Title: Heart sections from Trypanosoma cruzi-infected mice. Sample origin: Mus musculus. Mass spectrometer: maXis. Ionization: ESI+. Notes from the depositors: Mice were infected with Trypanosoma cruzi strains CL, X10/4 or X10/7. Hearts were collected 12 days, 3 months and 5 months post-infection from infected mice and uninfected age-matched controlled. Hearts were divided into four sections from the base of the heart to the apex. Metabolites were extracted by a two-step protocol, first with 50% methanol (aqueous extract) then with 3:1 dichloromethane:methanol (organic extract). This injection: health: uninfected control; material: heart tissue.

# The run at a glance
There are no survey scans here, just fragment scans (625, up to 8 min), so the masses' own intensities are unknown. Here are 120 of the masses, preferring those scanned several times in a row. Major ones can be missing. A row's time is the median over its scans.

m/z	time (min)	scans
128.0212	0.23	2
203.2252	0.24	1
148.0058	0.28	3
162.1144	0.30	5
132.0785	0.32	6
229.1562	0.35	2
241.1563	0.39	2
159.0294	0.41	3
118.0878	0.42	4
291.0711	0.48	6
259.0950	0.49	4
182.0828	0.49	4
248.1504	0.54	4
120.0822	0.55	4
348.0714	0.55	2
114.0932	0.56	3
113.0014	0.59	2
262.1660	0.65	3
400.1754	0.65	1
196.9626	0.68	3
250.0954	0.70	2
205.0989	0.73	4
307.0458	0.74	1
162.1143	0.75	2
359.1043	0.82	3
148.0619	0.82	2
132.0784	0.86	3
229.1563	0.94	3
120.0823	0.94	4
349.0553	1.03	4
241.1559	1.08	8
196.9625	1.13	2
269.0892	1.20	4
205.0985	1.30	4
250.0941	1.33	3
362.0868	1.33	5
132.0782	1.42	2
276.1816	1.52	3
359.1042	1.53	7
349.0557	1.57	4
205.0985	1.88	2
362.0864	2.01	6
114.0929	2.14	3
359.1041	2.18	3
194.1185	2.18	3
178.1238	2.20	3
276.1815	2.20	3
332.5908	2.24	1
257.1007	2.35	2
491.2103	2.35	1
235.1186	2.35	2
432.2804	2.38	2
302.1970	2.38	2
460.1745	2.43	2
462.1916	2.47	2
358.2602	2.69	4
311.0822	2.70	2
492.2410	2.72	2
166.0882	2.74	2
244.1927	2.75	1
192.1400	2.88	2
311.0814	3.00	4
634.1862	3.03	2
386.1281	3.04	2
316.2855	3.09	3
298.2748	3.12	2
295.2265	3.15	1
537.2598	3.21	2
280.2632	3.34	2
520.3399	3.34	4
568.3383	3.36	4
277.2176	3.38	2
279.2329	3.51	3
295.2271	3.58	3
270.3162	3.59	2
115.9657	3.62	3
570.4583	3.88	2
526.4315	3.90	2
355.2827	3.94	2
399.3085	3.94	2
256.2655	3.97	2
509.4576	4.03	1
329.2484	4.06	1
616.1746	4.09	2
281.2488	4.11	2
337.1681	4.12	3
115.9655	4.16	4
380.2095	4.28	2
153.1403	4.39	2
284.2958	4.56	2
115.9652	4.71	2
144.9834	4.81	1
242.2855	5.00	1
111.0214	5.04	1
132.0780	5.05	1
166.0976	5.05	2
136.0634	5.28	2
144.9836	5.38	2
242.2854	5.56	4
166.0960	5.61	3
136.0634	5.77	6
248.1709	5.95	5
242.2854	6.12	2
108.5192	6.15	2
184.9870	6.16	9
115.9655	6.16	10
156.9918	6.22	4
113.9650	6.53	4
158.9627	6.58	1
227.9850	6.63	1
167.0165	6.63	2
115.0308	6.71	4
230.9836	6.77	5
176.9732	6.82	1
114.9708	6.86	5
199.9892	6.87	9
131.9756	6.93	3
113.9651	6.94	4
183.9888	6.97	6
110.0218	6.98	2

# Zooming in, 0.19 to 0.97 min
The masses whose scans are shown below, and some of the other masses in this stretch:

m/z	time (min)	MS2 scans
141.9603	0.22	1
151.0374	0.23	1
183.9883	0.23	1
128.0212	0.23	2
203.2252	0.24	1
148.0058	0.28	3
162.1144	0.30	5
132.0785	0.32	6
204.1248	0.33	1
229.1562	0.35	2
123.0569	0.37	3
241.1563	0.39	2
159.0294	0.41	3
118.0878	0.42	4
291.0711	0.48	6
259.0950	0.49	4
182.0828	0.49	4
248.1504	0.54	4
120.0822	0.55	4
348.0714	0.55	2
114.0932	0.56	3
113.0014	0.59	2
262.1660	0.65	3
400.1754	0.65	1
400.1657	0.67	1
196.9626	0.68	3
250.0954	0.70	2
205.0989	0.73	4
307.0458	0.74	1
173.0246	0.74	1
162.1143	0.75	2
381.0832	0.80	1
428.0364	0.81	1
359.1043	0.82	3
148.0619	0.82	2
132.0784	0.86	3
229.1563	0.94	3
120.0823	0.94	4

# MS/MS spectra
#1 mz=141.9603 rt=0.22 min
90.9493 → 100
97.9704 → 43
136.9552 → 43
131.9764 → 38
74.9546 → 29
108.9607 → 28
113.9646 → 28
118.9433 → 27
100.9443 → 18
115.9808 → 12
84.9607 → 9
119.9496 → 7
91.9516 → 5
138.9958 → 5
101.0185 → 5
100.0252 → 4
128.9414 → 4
Reads as inorganic or metal-containing ion. (p = 0.80)

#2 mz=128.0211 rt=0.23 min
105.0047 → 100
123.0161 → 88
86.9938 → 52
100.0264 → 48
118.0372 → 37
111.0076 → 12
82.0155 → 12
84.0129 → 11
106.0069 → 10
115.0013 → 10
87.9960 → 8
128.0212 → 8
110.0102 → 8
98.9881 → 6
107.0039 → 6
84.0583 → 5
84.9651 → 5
Mass differences fit CO to 100.0264, CH2O2 to 82.0155.

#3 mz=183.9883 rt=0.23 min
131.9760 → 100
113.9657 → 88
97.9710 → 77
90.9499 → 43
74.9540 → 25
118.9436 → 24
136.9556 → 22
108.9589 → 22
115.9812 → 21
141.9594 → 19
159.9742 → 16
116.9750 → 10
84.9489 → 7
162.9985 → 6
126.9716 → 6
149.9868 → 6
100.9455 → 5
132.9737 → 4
Reads as inorganic or metal-containing ion. (p = 0.80)

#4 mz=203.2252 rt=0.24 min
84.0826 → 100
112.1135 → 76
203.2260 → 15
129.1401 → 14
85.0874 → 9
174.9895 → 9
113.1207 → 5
[M+H]+ of C10H26N4, probably Spermine, NCCCNCCCCNCCCN. (p = 0.88). Class: Organonitrogen compounds.
Structure candidates for C10H26N4 [M+H]+, most likely first:
  Spermine, NCCCNCCCCNCCCN: 0.88
  not listed: 0.12
Assigned peaks:
  m/z 203.2260 C10H27N4+ precursor
  m/z 129.1401 C7H17N2+ (piece *CCCCNCCCN)
  m/z 84.0826 C5H10N+

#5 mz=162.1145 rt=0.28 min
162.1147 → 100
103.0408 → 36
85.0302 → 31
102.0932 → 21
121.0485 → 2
Mass differences fit C3H9N to 103.0408, C2H4O2 to 102.0932.

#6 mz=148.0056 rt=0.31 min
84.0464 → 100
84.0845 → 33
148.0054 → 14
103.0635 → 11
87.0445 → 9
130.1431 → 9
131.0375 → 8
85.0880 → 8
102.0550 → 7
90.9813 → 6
[M+H-2H2O]+ of C4H9NO5S, probably Homocysteic acid, NC(CCS(=O)(=O)O)C(=O)O. (p = 0.84).
Structure candidates for C4H9NO5S [M+H-2H2O]+, most likely first:
  Homocysteic acid, NC(CCS(=O)(=O)O)C(=O)O: 0.84
  not listed: 0.16
Assigned peaks:
  m/z 84.0464 C4H6NO+ loss of O2S

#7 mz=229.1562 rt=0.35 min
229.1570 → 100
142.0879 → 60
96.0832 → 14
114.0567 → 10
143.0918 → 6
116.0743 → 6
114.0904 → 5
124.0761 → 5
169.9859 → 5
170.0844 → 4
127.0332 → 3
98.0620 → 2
[M]+ of C11H21N2O3; best candidate, uncertain: Tmap, CC(C(=O)N1CCCC1C(=O)[O-])[N+](C)(C)C. (p = 0.66).
Structure candidates, most likely first:
  Tmap, CC(C(=O)N1CCCC1C(=O)[O-])[N+](C)(C)C as [M]+: 0.66
  C[N+](C)(C)CCC(=O)N1CCCC1C(=O)O as [M]+ (in silico): 0.03
  not listed: 0.31
Assigned peaks:
  m/z 229.1570 C11H21N2O3+ precursor
  m/z 170.0844 C8H12NO3+ loss of C3H9N
  m/z 142.0879 C7H12NO2+ loss of C4H9NO
  m/z 124.0761 C7H10NO+ loss of C4H11NO2
  m/z 114.0567 C5H8NO2+ loss of C6H13NO
  m/z 98.0620 C5H8NO+ loss of C6H13NO2
  m/z 96.0832 C6H10N+ loss of C5H11NO3

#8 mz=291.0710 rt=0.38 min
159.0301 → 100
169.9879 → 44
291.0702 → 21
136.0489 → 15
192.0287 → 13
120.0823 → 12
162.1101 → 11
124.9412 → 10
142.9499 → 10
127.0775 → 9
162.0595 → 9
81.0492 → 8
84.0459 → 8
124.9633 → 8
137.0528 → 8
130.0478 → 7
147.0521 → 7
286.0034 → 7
[M+Na]+ of C10H12N4O5; best candidate, uncertain: Inosine, O=c1nc[nH]c2c1ncn2C1OC(CO)C(O)C1O. (p = 0.69). Class: Purine nucleosides. This scan alone may not settle the call.
Structure candidates for C10H12N4O5 [M+Na]+, most likely first:
  Inosine, O=c1nc[nH]c2c1ncn2C1OC(CO)C(O)C1O: 0.69
  Allopurinol riboside, OCC1OC(n2ncc3c(O)ncnc32)C(O)C1O: 0.04
  not listed: 0.27
Assigned peaks:
  m/z 291.0702 C10H12N4NaO5+ precursor
  m/z 192.0287 C7H7NNaO4+ loss of C3H5N3O
  m/z 136.0489 C4H7N3NaO+ loss of C6H5NO4
  m/z 127.0775 C7H11O2+ loss of C3HN4NaO3
  m/z 120.0823 C8H10N+ loss of C2H2N3NaO5
  m/z 84.0459 C4H6NO+

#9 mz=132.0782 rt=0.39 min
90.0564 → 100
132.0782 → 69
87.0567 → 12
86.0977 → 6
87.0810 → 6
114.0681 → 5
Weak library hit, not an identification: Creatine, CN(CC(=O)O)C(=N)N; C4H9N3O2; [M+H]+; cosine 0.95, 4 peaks. Mass differences fit CH3NO to 87.0567. Small ions: 90.0564 C3H8NO2+, 87.0567 C3H7N2O+.

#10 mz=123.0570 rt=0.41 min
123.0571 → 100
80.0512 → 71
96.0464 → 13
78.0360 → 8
Best ion formula, uncertain: C4H12O2P+. Possibly formed in the source.

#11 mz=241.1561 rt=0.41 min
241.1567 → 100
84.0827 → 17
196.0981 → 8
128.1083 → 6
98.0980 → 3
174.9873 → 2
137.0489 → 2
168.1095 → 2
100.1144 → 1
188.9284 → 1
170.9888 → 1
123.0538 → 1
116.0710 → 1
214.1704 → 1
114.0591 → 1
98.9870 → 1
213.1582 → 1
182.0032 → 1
Ion C12H21N2O3+, likely [M+H]+ of C12H20N2O3; structure open. This scan alone may not settle the call. (p = 0.72).
Assigned peaks:
  m/z 241.1567 C12H21N2O3+ precursor
  m/z 196.0981 C10H14NO3+ loss of C2H7N
  m/z 128.1083 C7H14NO+ loss of C5H7NO2
  m/z 116.0710 C5H10NO2+ loss of C7H11NO
  m/z 100.1144 C6H14N+ loss of C6H7NO3
  m/z 98.0980 C6H12N+ loss of C6H9NO3
  m/z 84.0827 C5H10N+ loss of C7H11NO3

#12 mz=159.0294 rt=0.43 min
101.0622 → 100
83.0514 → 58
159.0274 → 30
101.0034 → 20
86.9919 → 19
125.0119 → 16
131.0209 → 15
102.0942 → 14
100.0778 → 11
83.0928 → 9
Small ions: 83.0514 C5H7O+.

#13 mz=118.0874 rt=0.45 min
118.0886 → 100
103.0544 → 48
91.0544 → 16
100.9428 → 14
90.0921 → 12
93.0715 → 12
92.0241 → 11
Ion formula C5H12NO2+; adduct and structure open. This scan alone may not settle the call.

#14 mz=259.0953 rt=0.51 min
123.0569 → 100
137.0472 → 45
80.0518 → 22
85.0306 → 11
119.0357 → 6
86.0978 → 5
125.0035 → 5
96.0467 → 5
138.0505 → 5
Formula candidates: C10H16ClN4O2+ 0.08. Small ions: 86.0978 C5H12N+, 85.0306 C4H5O2+, 80.0518 C5H6N+.

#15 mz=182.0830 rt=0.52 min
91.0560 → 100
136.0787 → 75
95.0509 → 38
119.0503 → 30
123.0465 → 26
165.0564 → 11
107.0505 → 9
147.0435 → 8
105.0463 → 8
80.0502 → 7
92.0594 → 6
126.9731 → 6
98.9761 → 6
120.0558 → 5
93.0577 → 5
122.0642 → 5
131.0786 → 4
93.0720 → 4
Level 2: Tyrosine | C9H11NO3 | [M+H]+ | c1cc(CC(N)C(=O)O)ccc1O The isomer 3-Hydroxyphenylalanine (NC(Cc1cccc(O)c1)C(=O)O) fits about as well. (Carboxylic acids and derivatives).
Assigned peaks:
  m/z 165.0564 C9H9O3+ loss of NH3
  m/z 123.0465 C7H7O2+ loss of C2H5NO
  m/z 119.0503 C8H7O+ loss of CH5NO2
  m/z 107.0505 C7H7O+ loss of C2H5NO2
  m/z 95.0509 C6H7O+ loss of C3H5NO2
  m/z 93.0720 C7H9+ loss of C2H3NO3
  m/z 91.0560 C7H7+ loss of C2H5NO3

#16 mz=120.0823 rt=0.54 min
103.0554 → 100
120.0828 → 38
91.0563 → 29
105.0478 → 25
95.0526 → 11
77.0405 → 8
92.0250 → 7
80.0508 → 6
Ion formula C8H10N+; adduct and structure open. (p = 1.00).
Assigned peaks:
  m/z 120.0828 C8H10N+ precursor
  m/z 103.0554 C8H7+ loss of NH3
  m/z 91.0563 C7H7+ loss of CH3N
  m/z 80.0508 C5H6N+ loss of C3H4
  m/z 77.0405 C6H5+ loss of C2H5N

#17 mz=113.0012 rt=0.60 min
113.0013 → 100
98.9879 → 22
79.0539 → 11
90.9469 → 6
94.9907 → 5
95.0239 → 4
Reads as inorganic or metal-containing ion. (p = 0.80)

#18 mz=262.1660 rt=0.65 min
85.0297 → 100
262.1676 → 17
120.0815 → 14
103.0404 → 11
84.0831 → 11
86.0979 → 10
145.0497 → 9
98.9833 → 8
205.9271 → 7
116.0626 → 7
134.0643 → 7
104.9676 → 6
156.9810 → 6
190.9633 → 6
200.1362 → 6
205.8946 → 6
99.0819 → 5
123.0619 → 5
Ion C12H24NO5+, likely [M+H]+ of C12H23NO5; structure open. (p = 0.79).
Assigned peaks:
  m/z 262.1676 C12H24NO5+ precursor
  m/z 145.0497 C6H9O4+ loss of C6H15NO
  m/z 120.0815 C8H10N+
  m/z 103.0404 C4H7O3+ loss of C8H17NO2
  m/z 99.0819 C6H11O+ loss of C6H13NO4
  m/z 86.0979 C5H12N+ loss of C7H12O5
  m/z 85.0297 C4H5O2+ loss of C8H19NO3
  m/z 84.0831 C5H10N+ loss of C7H14O5

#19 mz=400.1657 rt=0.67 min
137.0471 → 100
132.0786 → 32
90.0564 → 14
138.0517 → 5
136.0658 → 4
Small ions: 90.0564 C3H8NO2+.

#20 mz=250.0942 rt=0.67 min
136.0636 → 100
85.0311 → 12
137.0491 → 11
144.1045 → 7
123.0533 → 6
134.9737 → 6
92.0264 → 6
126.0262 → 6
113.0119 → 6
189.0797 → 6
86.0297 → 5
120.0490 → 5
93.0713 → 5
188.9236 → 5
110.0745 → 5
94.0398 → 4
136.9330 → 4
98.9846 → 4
Ion C10H12N5O3+, likely [M+H]+ of C10H11N5O3; structure open. (p = 0.87).
Assigned peaks:
  m/z 189.0797 C9H9N4O+ loss of CH3NO2
  m/z 136.0636 C5H6N5+ loss of C5H6O3
  m/z 94.0398 C4H4N3+ loss of C6H8N2O3
  m/z 93.0713 C7H9+ loss of C3H3N5O3

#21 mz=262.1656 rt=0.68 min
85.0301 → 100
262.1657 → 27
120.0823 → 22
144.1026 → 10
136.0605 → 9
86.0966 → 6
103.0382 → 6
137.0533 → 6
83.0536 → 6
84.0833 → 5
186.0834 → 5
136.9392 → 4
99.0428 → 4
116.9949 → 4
CAR 5:0;O, C12H23NO5, [M+H]+; acylcarnitine by its class-specific fragments.
Assigned peaks:
  m/z 262.1657 C12H24NO5+ precursor
  m/z 144.1026 C7H14NO2+ loss of C5H10O3
  m/z 136.0605 C4H10NO4+ loss of C8H14O
  m/z 120.0823 C8H10N+
  m/z 86.0966 C5H12N+ loss of C7H12O5
  m/z 85.0301 C4H5O2+ loss of C8H19NO3

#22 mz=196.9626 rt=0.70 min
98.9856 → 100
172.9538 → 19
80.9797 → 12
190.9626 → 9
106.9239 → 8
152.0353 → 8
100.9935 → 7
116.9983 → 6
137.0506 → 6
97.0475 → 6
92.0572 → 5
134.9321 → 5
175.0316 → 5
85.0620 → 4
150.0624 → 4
Reads as inorganic or metal-containing ion. (p = 0.80)

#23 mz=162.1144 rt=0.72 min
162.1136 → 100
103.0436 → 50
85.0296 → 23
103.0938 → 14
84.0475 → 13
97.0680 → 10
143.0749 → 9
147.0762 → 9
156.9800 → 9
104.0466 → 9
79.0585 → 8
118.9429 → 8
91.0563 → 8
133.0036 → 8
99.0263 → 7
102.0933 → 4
No confident match or formula.

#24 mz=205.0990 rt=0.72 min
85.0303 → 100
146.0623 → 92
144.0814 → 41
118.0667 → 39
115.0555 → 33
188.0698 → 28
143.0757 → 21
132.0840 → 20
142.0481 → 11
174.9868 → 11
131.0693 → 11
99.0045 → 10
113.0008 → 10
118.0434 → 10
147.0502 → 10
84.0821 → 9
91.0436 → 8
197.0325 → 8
Ion C11H13N2O2+, likely [M+H]+ of C11H12N2O2; structure open. (p = 0.93). Class: Indoles and derivatives.
Structure candidates for C11H12N2O2 [M+H]+, most likely first:
  Tryptophan, NC(Cc1c[nH]c2ccccc12)C(=O)O: 0.36
  not listed: 0.64
Assigned peaks:
  m/z 146.0623 C9H8NO+ loss of C2H5NO
  m/z 144.0814 C10H10N+ loss of CH3NO2
  m/z 118.0667 C8H8N+ loss of C3H5NO2
  m/z 115.0555 C9H7+ loss of C2H6N2O2
  m/z 85.0303 C4H5O2+ loss of C7H8N2
  m/z 84.0821 C5H10N+ loss of C6H3NO2

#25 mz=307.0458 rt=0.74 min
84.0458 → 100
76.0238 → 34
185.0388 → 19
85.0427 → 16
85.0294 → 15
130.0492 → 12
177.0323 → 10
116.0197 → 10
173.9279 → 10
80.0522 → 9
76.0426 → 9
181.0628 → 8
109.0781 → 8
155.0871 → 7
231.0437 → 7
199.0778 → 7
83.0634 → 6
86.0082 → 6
Small ions: 85.0294 C4H5O2+, 84.0458 C4H6NO+.

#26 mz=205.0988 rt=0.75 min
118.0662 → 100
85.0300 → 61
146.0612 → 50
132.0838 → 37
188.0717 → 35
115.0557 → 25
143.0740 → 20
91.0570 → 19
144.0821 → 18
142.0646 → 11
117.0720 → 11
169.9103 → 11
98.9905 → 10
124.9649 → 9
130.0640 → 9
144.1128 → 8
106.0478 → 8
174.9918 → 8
Ion C11H13N2O2+, likely [M+H]+ of C11H12N2O2; structure open. (p = 0.90). Class: Indoles and derivatives.
Structure candidates for C11H12N2O2 [M+H]+, most likely first:
  Tryptophan, NC(Cc1c[nH]c2ccccc12)C(=O)O: 0.36
  not listed: 0.64
Assigned peaks:
  m/z 188.0717 C11H10NO2+ loss of NH3
  m/z 146.0612 C9H8NO+ loss of C2H5NO
  m/z 144.0821 C10H10N+ loss of CH3NO2
  m/z 118.0662 C8H8N+ loss of C3H5NO2
  m/z 117.0720 C9H9+ loss of C2H4N2O2
  m/z 115.0557 C9H7+ loss of C2H6N2O2
  m/z 85.0300 C4H5O2+ loss of C7H8N2

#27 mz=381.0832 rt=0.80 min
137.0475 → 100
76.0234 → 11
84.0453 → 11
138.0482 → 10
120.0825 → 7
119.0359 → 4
Best ion formula, uncertain: C11H23N2NaO7PS+. Another ion of the same compound would help confirm this. (p = 0.72).
Assigned peaks:
  m/z 120.0825 C8H10N+
  m/z 84.0453 C4H6NO+
  m/z 76.0234 C2H6NS+

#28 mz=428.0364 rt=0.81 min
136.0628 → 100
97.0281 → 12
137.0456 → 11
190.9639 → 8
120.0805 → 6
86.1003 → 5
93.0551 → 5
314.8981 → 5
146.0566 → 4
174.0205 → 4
[M+H]+ of C10H15N5O10P2; probably Adenosine 3',5'-diphosphate, Nc1ncnc2c1ncn2C1OC(COP(=O)(O)O)C(OP(=O)(O)O)C1O or a near isomer. (p = 0.88). Class: Purine nucleotides.
Structure candidates for C10H15N5O10P2 [M+H]+, most likely first:
  Adenosine 3',5'-diphosphate, Nc1ncnc2c1ncn2C1OC(COP(=O)(O)O)C(OP(=O)(O)O)C1O: 0.48
  Adenosine 5'-diphosphate, Nc1ncnc2c1ncn2C1OC(COP(=O)(O)OP(=O)(O)O)C(O)C1O: 0.16
  adenosine-2'-5'-diphosphate, Nc1ncnc2c1ncn2C1OC(COP(=O)(O)O)C(O)C1OP(=O)(O)O: 0.11
  not listed: 0.25
Assigned peaks:
  m/z 146.0566 C4H8N3O3+
  m/z 120.0805 C8H10N+
  m/z 93.0551 C3H9O3+

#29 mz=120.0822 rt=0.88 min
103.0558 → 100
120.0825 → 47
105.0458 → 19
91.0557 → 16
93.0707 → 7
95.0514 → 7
Ion formula C8H10N+; adduct and structure open. (p = 1.00).
Assigned peaks:
  m/z 120.0825 C8H10N+ precursor
  m/z 103.0558 C8H7+ loss of NH3
  m/z 93.0707 C7H9+ loss of HCN
  m/z 91.0557 C7H7+ loss of CH3N

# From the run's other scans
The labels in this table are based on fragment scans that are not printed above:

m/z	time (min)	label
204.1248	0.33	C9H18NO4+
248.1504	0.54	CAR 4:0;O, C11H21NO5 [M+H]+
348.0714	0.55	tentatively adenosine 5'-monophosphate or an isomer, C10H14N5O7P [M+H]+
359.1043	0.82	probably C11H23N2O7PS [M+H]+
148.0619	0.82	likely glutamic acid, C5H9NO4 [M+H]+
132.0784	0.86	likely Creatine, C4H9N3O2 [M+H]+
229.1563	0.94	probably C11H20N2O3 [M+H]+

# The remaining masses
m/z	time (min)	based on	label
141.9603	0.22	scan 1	probably an inorganic or metal-containing ion
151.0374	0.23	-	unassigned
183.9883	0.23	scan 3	probably an inorganic or metal-containing ion
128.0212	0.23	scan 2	unassigned
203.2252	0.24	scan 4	likely Spermine, C10H26N4 [M+H]+
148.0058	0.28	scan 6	likely Homocysteic acid, C4H9NO5S [M+H-2H2O]+
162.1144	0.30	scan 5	unassigned
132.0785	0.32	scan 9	unassigned
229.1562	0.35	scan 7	tentatively Tmap, C11H21N2O3 [M]+
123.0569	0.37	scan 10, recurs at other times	tentatively C4H12O2P+ (perhaps background, or a peak's tail)
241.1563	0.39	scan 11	probably C12H20N2O3 [M+H]+
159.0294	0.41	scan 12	unassigned
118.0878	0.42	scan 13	probably C5H12NO2+
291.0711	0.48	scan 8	tentatively Inosine, C10H12N4O5 [M+Na]+
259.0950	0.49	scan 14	unassigned
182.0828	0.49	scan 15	putatively Tyrosine or an isomer, C9H11NO3 [M+H]+
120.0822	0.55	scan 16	C8H10N+
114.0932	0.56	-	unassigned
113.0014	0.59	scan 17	probably an inorganic or metal-containing ion
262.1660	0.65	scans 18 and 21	CAR 5:0;O, C12H23NO5 [M+H]+
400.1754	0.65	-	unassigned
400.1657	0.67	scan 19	unassigned
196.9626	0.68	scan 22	probably an inorganic or metal-containing ion
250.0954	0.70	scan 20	probably C10H11N5O3 [M+H]+
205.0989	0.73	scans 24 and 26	probably C11H12N2O2 [M+H]+
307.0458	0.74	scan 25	unassigned
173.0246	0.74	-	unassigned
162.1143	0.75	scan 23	unassigned
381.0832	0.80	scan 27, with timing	probably [M+Na]+ of the molecule that gives 359.1043 (C11H23N2O7PS)
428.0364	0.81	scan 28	likely Adenosine 3',5'-diphosphate or an isomer, C10H15N5O10P2 [M+H]+
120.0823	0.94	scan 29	C8H10N+

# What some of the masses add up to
- At 0.82 min, 2 masses probably come from one molecule, C11H23N2O7PS: 359.1043 [M+H]+ and 381.0832 [M+Na]+.